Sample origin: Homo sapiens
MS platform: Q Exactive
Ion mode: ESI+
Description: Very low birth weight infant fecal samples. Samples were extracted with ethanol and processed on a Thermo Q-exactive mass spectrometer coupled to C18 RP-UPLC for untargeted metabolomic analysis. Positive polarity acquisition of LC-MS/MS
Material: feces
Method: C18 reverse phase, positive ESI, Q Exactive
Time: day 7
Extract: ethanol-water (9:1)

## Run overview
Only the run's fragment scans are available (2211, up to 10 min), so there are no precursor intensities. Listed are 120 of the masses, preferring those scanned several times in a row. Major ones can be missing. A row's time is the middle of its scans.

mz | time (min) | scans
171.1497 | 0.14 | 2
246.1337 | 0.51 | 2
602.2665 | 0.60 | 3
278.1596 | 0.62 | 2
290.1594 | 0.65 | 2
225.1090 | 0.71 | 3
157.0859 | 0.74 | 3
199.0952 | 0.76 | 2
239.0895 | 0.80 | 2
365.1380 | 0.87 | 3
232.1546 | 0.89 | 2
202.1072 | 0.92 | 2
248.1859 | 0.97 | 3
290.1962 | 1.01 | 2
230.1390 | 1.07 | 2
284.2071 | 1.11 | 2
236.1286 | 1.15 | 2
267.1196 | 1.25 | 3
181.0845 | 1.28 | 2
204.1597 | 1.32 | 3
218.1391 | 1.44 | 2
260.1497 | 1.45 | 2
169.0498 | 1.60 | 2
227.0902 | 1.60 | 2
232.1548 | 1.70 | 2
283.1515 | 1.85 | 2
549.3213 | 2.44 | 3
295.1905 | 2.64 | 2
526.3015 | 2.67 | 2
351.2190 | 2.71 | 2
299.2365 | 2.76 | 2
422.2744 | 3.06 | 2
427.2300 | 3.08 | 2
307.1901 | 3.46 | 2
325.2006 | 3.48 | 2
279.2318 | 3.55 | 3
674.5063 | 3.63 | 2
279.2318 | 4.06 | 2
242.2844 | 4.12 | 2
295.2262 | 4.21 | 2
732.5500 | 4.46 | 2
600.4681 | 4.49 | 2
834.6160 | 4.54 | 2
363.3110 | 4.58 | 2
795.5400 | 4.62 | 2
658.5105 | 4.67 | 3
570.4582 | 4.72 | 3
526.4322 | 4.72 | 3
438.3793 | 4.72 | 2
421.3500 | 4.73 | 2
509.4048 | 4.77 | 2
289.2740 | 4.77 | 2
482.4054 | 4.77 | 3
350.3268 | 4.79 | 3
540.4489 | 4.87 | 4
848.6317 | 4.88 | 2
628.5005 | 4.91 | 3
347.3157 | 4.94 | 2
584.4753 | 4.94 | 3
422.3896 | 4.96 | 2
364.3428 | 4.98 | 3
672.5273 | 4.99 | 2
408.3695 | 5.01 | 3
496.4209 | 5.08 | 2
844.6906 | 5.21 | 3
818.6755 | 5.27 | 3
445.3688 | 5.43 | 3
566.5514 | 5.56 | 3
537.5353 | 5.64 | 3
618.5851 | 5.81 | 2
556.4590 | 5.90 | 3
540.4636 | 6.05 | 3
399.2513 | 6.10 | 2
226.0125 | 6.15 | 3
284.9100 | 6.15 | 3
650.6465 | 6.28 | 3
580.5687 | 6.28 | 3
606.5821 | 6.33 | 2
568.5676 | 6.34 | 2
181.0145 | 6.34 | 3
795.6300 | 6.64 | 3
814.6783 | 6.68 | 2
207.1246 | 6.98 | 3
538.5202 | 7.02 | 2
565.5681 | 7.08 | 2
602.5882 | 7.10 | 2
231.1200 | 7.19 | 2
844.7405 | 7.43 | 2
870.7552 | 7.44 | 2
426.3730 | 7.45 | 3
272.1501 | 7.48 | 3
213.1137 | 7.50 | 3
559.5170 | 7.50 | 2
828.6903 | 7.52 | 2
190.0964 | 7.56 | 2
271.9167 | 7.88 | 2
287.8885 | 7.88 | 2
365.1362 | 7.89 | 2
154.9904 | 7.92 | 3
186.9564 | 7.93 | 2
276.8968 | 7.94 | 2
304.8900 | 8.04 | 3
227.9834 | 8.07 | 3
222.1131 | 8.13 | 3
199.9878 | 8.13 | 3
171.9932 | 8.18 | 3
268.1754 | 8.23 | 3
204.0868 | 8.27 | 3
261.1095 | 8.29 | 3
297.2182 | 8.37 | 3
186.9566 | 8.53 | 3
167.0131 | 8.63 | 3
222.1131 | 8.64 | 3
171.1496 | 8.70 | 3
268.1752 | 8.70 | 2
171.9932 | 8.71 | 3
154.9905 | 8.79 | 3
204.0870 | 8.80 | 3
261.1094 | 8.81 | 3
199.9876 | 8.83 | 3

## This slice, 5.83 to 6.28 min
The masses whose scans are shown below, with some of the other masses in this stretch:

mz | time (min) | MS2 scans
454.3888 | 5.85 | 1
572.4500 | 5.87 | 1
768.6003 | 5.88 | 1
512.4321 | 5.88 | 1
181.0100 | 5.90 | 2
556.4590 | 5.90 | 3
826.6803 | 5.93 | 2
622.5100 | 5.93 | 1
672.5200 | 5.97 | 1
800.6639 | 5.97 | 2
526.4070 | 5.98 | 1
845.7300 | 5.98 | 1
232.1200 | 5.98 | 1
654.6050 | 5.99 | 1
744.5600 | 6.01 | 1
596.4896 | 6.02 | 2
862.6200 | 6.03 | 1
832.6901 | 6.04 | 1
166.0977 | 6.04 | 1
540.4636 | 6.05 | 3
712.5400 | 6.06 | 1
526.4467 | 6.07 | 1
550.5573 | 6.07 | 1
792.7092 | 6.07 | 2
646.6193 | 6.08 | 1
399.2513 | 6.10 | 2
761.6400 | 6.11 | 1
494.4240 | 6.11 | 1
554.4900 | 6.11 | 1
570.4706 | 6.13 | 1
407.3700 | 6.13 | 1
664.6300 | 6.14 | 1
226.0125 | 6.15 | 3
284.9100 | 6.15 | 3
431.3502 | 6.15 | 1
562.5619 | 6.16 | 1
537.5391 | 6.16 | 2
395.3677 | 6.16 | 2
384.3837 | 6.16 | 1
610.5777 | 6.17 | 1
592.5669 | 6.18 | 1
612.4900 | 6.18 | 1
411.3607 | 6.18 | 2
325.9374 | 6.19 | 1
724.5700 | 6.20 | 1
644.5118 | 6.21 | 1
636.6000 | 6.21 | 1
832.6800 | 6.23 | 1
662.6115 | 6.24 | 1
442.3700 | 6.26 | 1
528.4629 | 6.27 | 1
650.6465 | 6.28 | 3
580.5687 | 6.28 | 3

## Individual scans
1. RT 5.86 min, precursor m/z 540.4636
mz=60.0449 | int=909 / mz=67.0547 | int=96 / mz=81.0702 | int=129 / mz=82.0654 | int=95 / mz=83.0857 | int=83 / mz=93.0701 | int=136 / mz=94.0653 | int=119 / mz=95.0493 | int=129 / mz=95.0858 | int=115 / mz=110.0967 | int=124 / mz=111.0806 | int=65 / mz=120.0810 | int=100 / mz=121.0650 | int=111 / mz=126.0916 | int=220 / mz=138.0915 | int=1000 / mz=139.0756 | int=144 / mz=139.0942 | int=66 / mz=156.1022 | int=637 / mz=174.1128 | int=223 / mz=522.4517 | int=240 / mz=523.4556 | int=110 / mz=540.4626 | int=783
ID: Ion formula probably C32H62NO5+. This ion alone may not settle the call.
Peaks:
- m/z 67.0547 C5H7+
- m/z 81.0702 C6H9+
- m/z 83.0857 C6H11+
- m/z 93.0701 C7H9+
- m/z 95.0493 C6H7O+
- m/z 95.0858 C7H11+
- m/z 111.0806 C7H11O+
- m/z 121.0650 C8H9O+
- m/z 139.0756 C8H11O2+
- m/z 156.1022 C8H14NO2+
- m/z 174.1128 C8H16NO3+
- m/z 522.4517 C32H60NO4+ loss of H2O
- m/z 540.4626 C32H62NO5+ (precursor)

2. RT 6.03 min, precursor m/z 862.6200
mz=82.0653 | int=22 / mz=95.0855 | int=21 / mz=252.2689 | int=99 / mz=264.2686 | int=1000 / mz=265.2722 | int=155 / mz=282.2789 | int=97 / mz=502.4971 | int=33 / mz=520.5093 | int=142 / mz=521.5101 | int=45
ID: [M+H]+ of Hex2Cer 18:1;O2/16:0, C46H87NO13; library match, given at the level the spectrum supports. Double-bond positions are not determined.
Peaks:
- m/z 82.0653 C5H8N+
- m/z 95.0855 C7H11+
- m/z 252.2689 C17H34N+
- m/z 264.2686 C18H34N+
- m/z 282.2789 C18H36NO+
- m/z 502.4971 C34H64NO+
- m/z 520.5093 C34H66NO2+

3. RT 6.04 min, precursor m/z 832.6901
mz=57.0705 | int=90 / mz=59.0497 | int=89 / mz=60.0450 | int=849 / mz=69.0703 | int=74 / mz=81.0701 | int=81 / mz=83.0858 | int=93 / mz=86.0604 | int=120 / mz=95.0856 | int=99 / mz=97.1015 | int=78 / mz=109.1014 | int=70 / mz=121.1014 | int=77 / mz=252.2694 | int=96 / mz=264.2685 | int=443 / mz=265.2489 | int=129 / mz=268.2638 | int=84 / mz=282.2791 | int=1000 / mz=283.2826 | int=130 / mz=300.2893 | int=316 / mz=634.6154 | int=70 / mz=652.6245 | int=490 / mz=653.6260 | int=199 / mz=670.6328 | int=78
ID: Likely formula C47H93NO10 ([M+H]+, ion C47H94NO10+).
Peaks:
- m/z 57.0705 C4H9+
- m/z 59.0497 C3H7O+
- m/z 60.0450 C2H6NO+
- m/z 69.0703 C5H9+
- m/z 81.0701 C6H9+
- m/z 83.0858 C6H11+
- m/z 86.0604 C4H8NO+
- m/z 95.0856 C7H11+
- m/z 97.1015 C7H13+
- m/z 109.1014 C8H13+
- m/z 121.1014 C9H13+
- m/z 252.2694 C17H34N+
- m/z 264.2685 C18H34N+
- m/z 268.2638 C17H34NO+
- m/z 282.2791 C18H36NO+
- m/z 300.2893 C18H38NO2+
- m/z 634.6154 C41H80NO3+ loss of C6H14O7
- m/z 652.6245 C41H82NO4+ loss of C6H12O6
- m/z 670.6328 C41H84NO5+ loss of C6H10O5

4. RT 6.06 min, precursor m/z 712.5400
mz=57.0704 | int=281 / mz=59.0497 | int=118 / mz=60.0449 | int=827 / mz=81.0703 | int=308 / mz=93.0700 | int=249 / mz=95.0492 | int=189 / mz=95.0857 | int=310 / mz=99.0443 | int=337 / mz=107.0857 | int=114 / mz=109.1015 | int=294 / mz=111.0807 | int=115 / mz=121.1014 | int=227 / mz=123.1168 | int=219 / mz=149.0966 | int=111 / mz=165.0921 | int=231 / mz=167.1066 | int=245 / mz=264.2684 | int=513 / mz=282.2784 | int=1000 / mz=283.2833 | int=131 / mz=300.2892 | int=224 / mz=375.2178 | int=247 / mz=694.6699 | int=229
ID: By mass alone: 165.0921 C10H13O2+, 149.0966 C10H13O+, 123.1168 C9H15+, 121.1014 C9H13+, 111.0807 C7H11O+, 109.1015 C8H13+, 107.0857 C8H11+, 99.0443 C5H7O2+, 95.0857 C7H11+, 95.0492 C6H7O+, 93.0700 C7H9+, 81.0703 C6H9+, 60.0449 C2H6NO+, 59.0497 C3H7O+, 57.0704 C4H9+. Ranked ion formulas (unconfirmed): C40H74NO9+, score 0.21.

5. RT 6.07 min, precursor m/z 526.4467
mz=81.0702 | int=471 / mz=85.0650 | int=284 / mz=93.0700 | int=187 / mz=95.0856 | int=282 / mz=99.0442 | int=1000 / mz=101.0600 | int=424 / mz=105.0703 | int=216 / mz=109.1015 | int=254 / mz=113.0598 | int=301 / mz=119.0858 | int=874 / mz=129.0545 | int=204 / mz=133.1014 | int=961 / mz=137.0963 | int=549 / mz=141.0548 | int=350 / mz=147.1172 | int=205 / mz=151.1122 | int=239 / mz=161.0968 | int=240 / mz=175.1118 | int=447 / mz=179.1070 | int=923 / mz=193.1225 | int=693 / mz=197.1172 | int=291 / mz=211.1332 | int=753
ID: The ion is best explained as C31H60NO5+.
Peaks:
- m/z 81.0702 C6H9+
- m/z 85.0650 C5H9O+
- m/z 93.0700 C7H9+
- m/z 95.0856 C7H11+
- m/z 99.0442 C5H7O2+
- m/z 101.0600 C5H9O2+
- m/z 105.0703 C8H9+
- m/z 109.1015 C8H13+
- m/z 113.0598 C6H9O2+
- m/z 119.0858 C9H11+
- m/z 129.0545 C6H9O3+
- m/z 133.1014 C10H13+
- m/z 137.0963 C9H13O+
- m/z 141.0548 C7H9O3+
- m/z 147.1172 C11H15+
- m/z 151.1122 C10H15O+
- m/z 161.0968 C11H13O+
- m/z 175.1118 C12H15O+
- m/z 179.1070 C11H15O2+
- m/z 193.1225 C12H17O2+
- m/z 197.1172 C11H17O3+
- m/z 211.1332 C12H19O3+

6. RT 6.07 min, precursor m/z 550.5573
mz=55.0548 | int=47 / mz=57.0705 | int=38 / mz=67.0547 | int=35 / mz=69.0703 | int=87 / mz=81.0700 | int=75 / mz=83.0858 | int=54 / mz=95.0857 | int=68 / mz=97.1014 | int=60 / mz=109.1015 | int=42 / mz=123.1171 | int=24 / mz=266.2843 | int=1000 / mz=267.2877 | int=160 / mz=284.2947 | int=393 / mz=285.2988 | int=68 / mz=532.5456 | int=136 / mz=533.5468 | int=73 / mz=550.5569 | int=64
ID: The ion is C36H72NO2+.
Peaks:
- m/z 55.0548 C4H7+
- m/z 69.0703 C5H9+
- m/z 81.0700 C6H9+
- m/z 83.0858 C6H11+
- m/z 95.0857 C7H11+
- m/z 97.1014 C7H13+
- m/z 109.1015 C8H13+
- m/z 266.2843 C18H36N+
- m/z 284.2947 C18H38NO+
- m/z 532.5456 C36H70NO+ loss of H2O
- m/z 550.5569 C36H72NO2+ (precursor)

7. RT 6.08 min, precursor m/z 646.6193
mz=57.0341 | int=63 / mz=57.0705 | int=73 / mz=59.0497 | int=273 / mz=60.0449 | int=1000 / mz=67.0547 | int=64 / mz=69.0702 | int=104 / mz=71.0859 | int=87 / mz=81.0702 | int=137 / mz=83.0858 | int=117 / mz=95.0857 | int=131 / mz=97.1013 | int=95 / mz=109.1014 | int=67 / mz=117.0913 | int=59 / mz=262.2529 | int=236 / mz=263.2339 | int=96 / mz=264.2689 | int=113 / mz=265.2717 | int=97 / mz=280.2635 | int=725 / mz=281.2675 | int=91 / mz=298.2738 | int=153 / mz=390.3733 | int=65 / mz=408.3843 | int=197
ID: By mass alone: 117.0913 C6H13O2+, 109.1014 C8H13+, 97.1013 C7H13+, 95.0857 C7H11+, 83.0858 C6H11+, 81.0702 C6H9+, 71.0859 C5H11+, 69.0702 C5H9+, 67.0547 C5H7+, 60.0449 C2H6NO+, 59.0497 C3H7O+, 57.0705 C4H9+, 57.0341 C3H5O+.

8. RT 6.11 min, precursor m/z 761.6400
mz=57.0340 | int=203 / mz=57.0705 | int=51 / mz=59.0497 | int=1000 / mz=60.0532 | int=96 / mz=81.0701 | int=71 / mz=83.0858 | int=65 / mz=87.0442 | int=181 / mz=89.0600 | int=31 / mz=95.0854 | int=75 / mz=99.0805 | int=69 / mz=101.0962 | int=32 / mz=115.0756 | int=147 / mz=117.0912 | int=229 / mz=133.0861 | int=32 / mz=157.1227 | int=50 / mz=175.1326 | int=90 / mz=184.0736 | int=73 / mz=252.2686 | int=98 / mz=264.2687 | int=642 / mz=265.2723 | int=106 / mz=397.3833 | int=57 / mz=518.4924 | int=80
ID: By mass alone: 157.1227 C9H17O2+, 117.0912 C6H13O2+, 115.0756 C6H11O2+, 99.0805 C6H11O+, 95.0854 C7H11+, 87.0442 C4H7O2+, 83.0858 C6H11+, 81.0701 C6H9+, 59.0497 C3H7O+, 57.0705 C4H9+, 57.0340 C3H5O+.

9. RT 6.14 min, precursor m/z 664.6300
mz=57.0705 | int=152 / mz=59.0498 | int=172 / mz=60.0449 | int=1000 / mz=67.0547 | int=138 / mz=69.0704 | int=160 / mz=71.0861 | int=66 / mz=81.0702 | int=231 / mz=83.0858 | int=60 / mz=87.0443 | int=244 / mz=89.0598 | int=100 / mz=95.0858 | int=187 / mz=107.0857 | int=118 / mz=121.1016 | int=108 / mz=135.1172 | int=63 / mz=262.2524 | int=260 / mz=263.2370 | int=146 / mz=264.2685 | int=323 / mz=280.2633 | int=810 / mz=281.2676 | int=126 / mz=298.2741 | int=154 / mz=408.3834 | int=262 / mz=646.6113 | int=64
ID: By mass alone: 135.1172 C10H15+, 121.1016 C9H13+, 107.0857 C8H11+, 95.0858 C7H11+, 89.0598 C4H9O2+, 87.0443 C4H7O2+, 83.0858 C6H11+, 81.0702 C6H9+, 71.0861 C5H11+, 69.0704 C5H9+, 67.0547 C5H7+, 60.0449 C2H6NO+, 59.0498 C3H7O+, 57.0705 C4H9+.

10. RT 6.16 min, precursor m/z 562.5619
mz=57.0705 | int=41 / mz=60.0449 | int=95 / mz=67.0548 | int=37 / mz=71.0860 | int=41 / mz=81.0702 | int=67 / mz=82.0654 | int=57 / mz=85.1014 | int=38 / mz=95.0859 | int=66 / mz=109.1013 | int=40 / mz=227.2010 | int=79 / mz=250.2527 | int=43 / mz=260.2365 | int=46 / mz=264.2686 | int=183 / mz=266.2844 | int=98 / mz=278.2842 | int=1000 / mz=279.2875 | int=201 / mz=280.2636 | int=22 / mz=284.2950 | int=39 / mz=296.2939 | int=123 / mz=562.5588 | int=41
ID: By mass alone: 95.0859 C7H11+, 82.0654 C5H8N+, 81.0702 C6H9+, 60.0449 C2H6NO+.

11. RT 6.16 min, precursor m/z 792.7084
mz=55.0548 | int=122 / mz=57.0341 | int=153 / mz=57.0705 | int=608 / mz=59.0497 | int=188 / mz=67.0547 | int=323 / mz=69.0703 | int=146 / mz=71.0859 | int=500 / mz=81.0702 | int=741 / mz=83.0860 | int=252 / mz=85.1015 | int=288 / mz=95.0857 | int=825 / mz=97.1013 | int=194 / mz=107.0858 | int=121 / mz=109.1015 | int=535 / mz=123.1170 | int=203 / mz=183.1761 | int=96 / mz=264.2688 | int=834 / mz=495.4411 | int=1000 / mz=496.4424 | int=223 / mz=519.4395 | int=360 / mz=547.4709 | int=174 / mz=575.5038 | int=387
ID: The ion is C49H94NO6+. Likely class: Glycerolipids.
Peaks:
- m/z 55.0548 C4H7+
- m/z 57.0341 C3H5O+
- m/z 57.0705 C4H9+
- m/z 59.0497 C3H7O+
- m/z 67.0547 C5H7+
- m/z 69.0703 C5H9+
- m/z 71.0859 C5H11+
- m/z 81.0702 C6H9+
- m/z 83.0860 C6H11+
- m/z 85.1015 C6H13+
- m/z 95.0857 C7H11+
- m/z 97.1013 C7H13+
- m/z 107.0858 C8H11+
- m/z 109.1015 C8H13+
- m/z 123.1170 C9H15+
- m/z 264.2688 C18H34N+
- m/z 495.4411 C31H59O4+
- m/z 519.4395 C33H59O4+
- m/z 547.4709 C35H63O4+
- m/z 575.5038 C37H67O4+

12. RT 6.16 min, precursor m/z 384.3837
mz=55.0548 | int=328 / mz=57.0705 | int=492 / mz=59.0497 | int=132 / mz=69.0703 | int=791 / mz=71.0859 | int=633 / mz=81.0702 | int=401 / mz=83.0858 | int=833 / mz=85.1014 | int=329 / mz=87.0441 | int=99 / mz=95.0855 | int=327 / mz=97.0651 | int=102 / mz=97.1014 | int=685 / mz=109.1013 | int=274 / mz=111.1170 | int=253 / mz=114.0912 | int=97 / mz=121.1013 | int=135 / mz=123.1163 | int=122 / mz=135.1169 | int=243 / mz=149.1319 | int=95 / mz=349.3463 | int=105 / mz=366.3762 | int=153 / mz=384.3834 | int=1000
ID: The ion is C24H50NO2+.
Peaks:
- m/z 55.0548 C4H7+
- m/z 57.0705 C4H9+
- m/z 59.0497 C3H7O+
- m/z 69.0703 C5H9+
- m/z 71.0859 C5H11+
- m/z 81.0702 C6H9+
- m/z 83.0858 C6H11+
- m/z 85.1014 C6H13+
- m/z 87.0441 C4H7O2+
- m/z 95.0855 C7H11+
- m/z 97.0651 C6H9O+
- m/z 97.1014 C7H13+
- m/z 109.1013 C8H13+
- m/z 111.1170 C8H15+
- m/z 114.0912 C6H12NO+
- m/z 121.1013 C9H13+
- m/z 123.1163 C9H15+
- m/z 135.1169 C10H15+
- m/z 149.1319 C11H17+
- m/z 349.3463 C24H45O+ loss of H2O + NH3
- m/z 384.3834 C24H50NO2+ (precursor)

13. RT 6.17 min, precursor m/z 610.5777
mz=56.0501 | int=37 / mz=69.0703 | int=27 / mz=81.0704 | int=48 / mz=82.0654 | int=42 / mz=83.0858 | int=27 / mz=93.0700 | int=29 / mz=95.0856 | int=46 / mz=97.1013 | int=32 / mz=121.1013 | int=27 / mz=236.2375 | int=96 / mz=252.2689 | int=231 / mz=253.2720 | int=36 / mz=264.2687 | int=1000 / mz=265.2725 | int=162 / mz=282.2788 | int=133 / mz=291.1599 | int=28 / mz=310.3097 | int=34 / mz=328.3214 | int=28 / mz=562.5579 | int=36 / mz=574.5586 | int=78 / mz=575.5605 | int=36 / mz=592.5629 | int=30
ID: Likely formula C38H75NO4 ([M+H]+, ion C38H76NO4+).
Peaks:
- m/z 81.0704 C6H9+
- m/z 82.0654 C5H8N+
- m/z 95.0856 C7H11+
- m/z 236.2375 C16H30N+
- m/z 252.2689 C17H34N+
- m/z 264.2687 C18H34N+
- m/z 282.2788 C18H36NO+
- m/z 574.5586 C38H72NO2+ loss of 2 H2O

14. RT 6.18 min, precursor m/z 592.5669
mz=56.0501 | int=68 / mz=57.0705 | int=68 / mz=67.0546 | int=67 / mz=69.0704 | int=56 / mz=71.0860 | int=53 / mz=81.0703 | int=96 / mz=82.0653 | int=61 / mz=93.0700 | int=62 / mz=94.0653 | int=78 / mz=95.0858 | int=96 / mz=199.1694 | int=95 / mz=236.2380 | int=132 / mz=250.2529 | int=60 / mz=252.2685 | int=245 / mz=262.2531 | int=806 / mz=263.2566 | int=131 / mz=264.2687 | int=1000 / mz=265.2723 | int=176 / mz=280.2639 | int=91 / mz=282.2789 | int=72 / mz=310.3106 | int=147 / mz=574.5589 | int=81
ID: Elutes with scan 13, and the two masses fit one molecule, C38H75NO4, as [M+H]+ there and [M+H-H2O]+ here. Without that clue: Fragments are those of a ceramide. Mass fits Cer 38:2;O2, C38H73NO3, as [M+H]+.
Peaks:
- m/z 56.0501 C3H6N+
- m/z 57.0705 C4H9+
- m/z 67.0546 C5H7+
- m/z 69.0704 C5H9+
- m/z 71.0860 C5H11+
- m/z 81.0703 C6H9+
- m/z 82.0653 C5H8N+
- m/z 93.0700 C7H9+
- m/z 94.0653 C6H8N+
- m/z 95.0858 C7H11+
- m/z 199.1694 C12H23O2+
- m/z 236.2380 C16H30N+
- m/z 250.2529 C17H32N+
- m/z 252.2685 C17H34N+
- m/z 262.2531 C18H32N+
- m/z 264.2687 C18H34N+
- m/z 280.2639 C18H34NO+
- m/z 282.2789 C18H36NO+
- m/z 310.3106 C20H40NO+
- m/z 574.5589 C38H72NO2+ loss of H2O

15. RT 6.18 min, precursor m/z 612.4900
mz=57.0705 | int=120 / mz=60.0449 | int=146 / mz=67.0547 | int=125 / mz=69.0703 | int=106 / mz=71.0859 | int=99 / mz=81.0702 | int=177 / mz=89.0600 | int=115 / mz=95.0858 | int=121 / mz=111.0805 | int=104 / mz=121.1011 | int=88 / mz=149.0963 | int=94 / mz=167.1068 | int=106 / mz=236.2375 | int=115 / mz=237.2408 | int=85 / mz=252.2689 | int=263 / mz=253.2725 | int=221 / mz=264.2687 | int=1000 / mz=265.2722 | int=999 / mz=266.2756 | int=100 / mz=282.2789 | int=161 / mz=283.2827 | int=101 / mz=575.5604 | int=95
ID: By mass alone: 149.0963 C10H13O+, 121.1011 C9H13+, 95.0858 C7H11+, 89.0600 C4H9O2+, 81.0702 C6H9+, 71.0859 C5H11+, 69.0703 C5H9+, 67.0547 C5H7+, 60.0449 C2H6NO+, 57.0705 C4H9+.

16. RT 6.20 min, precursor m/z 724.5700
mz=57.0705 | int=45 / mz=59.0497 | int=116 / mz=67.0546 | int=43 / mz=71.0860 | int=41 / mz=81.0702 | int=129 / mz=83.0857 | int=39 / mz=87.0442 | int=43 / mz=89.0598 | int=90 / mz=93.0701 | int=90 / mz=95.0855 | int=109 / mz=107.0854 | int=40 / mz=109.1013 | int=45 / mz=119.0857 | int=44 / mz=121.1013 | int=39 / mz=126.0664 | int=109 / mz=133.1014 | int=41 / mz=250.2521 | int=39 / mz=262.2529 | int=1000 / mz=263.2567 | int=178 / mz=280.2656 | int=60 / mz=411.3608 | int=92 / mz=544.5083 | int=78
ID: Tentative: HexCer 18:2;O2/18:1 (C42H77NO8, [M+H]+). Double-bond positions are not determined.
Peaks:
- m/z 93.0701 C7H9+
- m/z 95.0855 C7H11+
- m/z 107.0854 C8H11+
- m/z 109.1013 C8H13+
- m/z 119.0857 C9H11+
- m/z 121.1013 C9H13+
- m/z 133.1014 C10H13+
- m/z 250.2521 C17H32N+
- m/z 262.2529 C18H32N+
- m/z 544.5083 C36H66NO2+ loss of C6H12O6

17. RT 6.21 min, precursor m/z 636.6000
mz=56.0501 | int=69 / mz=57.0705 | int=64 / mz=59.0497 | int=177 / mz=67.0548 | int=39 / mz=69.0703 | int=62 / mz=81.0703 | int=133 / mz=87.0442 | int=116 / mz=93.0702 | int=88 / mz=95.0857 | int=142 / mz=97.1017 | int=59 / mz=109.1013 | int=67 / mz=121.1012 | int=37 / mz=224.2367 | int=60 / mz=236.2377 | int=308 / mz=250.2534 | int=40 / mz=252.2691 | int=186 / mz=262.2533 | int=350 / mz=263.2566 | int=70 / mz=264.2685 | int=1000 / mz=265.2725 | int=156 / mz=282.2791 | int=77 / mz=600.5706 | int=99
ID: By mass alone: 109.1013 C8H13+, 97.1017 C7H13+, 95.0857 C7H11+, 93.0702 C7H9+, 87.0442 C4H7O2+, 81.0703 C6H9+, 69.0703 C5H9+, 59.0497 C3H7O+, 57.0705 C4H9+, 56.0501 C3H6N+.

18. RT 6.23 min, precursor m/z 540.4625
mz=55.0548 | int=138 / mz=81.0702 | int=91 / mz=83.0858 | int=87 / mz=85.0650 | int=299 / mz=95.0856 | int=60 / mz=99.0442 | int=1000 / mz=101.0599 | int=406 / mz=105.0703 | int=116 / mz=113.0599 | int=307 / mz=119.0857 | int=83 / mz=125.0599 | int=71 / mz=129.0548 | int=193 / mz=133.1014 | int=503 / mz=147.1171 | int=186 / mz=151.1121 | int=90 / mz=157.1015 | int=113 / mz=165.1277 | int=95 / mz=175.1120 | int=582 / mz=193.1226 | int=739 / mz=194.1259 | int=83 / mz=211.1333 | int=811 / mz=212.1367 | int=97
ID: Ion formula probably C32H62NO5+.
Peaks:
- m/z 55.0548 C4H7+
- m/z 81.0702 C6H9+
- m/z 83.0858 C6H11+
- m/z 85.0650 C5H9O+
- m/z 95.0856 C7H11+
- m/z 99.0442 C5H7O2+
- m/z 101.0599 C5H9O2+
- m/z 105.0703 C8H9+
- m/z 113.0599 C6H9O2+
- m/z 119.0857 C9H11+
- m/z 125.0599 C7H9O2+
- m/z 129.0548 C6H9O3+
- m/z 133.1014 C10H13+
- m/z 147.1171 C11H15+
- m/z 151.1121 C10H15O+
- m/z 157.1015 C12H13+
- m/z 165.1277 C11H17O+
- m/z 175.1120 C12H15O+
- m/z 193.1226 C12H17O2+
- m/z 211.1333 C12H19O3+

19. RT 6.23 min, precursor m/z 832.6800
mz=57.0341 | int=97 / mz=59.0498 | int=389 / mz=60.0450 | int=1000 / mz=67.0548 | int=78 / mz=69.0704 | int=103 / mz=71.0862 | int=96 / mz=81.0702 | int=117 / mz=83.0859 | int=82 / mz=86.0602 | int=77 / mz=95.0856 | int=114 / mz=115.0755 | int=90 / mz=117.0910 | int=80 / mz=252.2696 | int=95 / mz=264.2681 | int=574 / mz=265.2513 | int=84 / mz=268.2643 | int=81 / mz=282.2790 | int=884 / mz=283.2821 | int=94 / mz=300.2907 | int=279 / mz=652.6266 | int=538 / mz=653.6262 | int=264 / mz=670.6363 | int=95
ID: By mass alone: 95.0856 C7H11+, 86.0602 C4H8NO+, 83.0859 C6H11+, 81.0702 C6H9+, 71.0862 C5H11+, 69.0704 C5H9+, 67.0548 C5H7+, 60.0450 C2H6NO+, 59.0498 C3H7O+, 57.0341 C3H5O+.

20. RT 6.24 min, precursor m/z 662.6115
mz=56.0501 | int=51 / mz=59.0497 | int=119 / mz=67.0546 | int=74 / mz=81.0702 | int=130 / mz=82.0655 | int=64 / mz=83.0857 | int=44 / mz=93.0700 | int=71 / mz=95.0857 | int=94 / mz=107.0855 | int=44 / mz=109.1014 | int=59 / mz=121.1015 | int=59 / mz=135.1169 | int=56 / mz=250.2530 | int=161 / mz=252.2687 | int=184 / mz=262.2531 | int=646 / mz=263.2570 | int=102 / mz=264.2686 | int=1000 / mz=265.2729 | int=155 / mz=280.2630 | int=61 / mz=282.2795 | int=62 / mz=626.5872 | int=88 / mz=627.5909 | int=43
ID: By mass alone: 135.1169 C10H15+, 121.1015 C9H13+, 109.1014 C8H13+, 95.0857 C7H11+, 93.0700 C7H9+, 82.0655 C5H8N+, 81.0702 C6H9+, 67.0546 C5H7+, 59.0497 C3H7O+, 56.0501 C3H6N+. Ranked ion formulas (unconfirmed): C42H80NO4+, score 0.32.

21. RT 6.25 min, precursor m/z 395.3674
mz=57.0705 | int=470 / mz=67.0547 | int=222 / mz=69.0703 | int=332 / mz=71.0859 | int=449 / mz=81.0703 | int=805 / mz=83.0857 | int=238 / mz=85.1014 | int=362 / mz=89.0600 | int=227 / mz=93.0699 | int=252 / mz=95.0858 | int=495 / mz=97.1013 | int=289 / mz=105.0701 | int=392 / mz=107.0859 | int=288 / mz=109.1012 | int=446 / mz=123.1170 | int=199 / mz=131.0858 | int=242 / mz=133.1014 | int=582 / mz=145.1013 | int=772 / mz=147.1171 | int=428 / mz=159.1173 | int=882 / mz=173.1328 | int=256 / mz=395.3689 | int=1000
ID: Likely formula C29H50O2 ([M+H-2H2O]+, ion C29H47+).
Peaks:
- m/z 57.0705 C4H9+
- m/z 67.0547 C5H7+
- m/z 69.0703 C5H9+
- m/z 71.0859 C5H11+
- m/z 81.0703 C6H9+
- m/z 83.0857 C6H11+
- m/z 85.1014 C6H13+
- m/z 93.0699 C7H9+
- m/z 95.0858 C7H11+
- m/z 97.1013 C7H13+
- m/z 105.0701 C8H9+
- m/z 107.0859 C8H11+
- m/z 109.1012 C8H13+
- m/z 123.1170 C9H15+
- m/z 131.0858 C10H11+
- m/z 133.1014 C10H13+
- m/z 145.1013 C11H13+
- m/z 147.1171 C11H15+
- m/z 159.1173 C12H15+
- m/z 173.1328 C13H17+
- m/z 395.3689 C29H47+ (precursor)

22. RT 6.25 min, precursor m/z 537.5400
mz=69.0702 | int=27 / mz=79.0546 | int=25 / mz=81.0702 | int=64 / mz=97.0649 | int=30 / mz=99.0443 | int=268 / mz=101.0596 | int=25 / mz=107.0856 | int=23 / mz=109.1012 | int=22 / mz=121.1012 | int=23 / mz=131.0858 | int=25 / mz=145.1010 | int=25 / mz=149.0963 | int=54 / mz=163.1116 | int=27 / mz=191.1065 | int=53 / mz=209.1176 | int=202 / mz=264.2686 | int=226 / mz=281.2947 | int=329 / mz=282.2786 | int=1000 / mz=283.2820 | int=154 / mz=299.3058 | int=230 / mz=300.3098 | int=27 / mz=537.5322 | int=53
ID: By mass alone: 149.0963 C10H13O+, 99.0443 C5H7O2+, 81.0702 C6H9+.

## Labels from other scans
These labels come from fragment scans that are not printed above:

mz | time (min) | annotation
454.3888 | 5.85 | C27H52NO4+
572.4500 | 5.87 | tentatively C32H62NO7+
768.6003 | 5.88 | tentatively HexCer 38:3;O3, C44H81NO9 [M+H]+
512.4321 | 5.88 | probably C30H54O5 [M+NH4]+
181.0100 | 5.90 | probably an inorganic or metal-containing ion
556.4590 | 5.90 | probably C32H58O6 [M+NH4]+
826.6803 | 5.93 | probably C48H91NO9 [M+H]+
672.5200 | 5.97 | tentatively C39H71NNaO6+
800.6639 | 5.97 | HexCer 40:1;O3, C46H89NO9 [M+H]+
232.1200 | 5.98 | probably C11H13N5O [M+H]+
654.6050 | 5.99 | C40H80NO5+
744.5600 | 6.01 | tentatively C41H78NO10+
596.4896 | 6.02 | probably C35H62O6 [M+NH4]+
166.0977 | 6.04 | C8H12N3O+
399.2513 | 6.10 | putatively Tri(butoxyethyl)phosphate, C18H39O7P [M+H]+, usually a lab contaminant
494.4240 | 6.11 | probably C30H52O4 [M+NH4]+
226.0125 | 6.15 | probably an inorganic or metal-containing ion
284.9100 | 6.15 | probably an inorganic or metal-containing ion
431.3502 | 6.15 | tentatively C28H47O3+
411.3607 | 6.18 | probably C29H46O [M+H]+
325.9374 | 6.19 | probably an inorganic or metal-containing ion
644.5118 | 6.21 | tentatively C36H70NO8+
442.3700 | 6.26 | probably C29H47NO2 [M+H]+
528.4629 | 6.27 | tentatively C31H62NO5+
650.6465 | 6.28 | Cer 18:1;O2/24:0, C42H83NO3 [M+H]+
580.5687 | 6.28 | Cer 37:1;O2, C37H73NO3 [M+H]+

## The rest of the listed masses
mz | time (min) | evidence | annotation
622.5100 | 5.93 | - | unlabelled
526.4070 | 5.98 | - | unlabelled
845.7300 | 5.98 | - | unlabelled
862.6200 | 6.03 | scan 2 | putatively Hex2Cer 18:1;O2/16:0, C46H87NO13 [M+H]+
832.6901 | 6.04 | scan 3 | probably C47H93NO10 [M+H]+
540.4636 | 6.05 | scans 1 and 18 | tentatively C32H62NO5+
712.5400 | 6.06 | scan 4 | unlabelled
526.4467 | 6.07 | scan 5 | C31H60NO5+
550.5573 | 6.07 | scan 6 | C36H72NO2+
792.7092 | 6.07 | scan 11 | C49H94NO6+
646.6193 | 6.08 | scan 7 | unlabelled
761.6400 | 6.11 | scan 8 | unlabelled
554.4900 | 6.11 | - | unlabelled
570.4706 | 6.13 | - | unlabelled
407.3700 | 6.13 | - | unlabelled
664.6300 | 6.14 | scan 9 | unlabelled
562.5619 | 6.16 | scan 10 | unlabelled
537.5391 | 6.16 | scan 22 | unlabelled
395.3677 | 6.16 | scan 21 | probably C29H50O2 [M+H-2H2O]+
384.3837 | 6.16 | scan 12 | C24H50NO2+
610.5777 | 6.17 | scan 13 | probably C38H75NO4 [M+H]+
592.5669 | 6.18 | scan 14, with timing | Cer 38:2;O2, C38H73NO3 [M+H]+, though it may just be [M+H-H2O]+ of the molecule that gives 610.5777 (C38H75NO4)
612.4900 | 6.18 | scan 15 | unlabelled
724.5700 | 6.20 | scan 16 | tentatively HexCer 18:2;O2/18:1 or an isomer, C42H77NO8 [M+H]+
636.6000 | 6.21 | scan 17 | unlabelled
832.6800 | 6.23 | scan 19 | unlabelled
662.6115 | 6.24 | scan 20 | unlabelled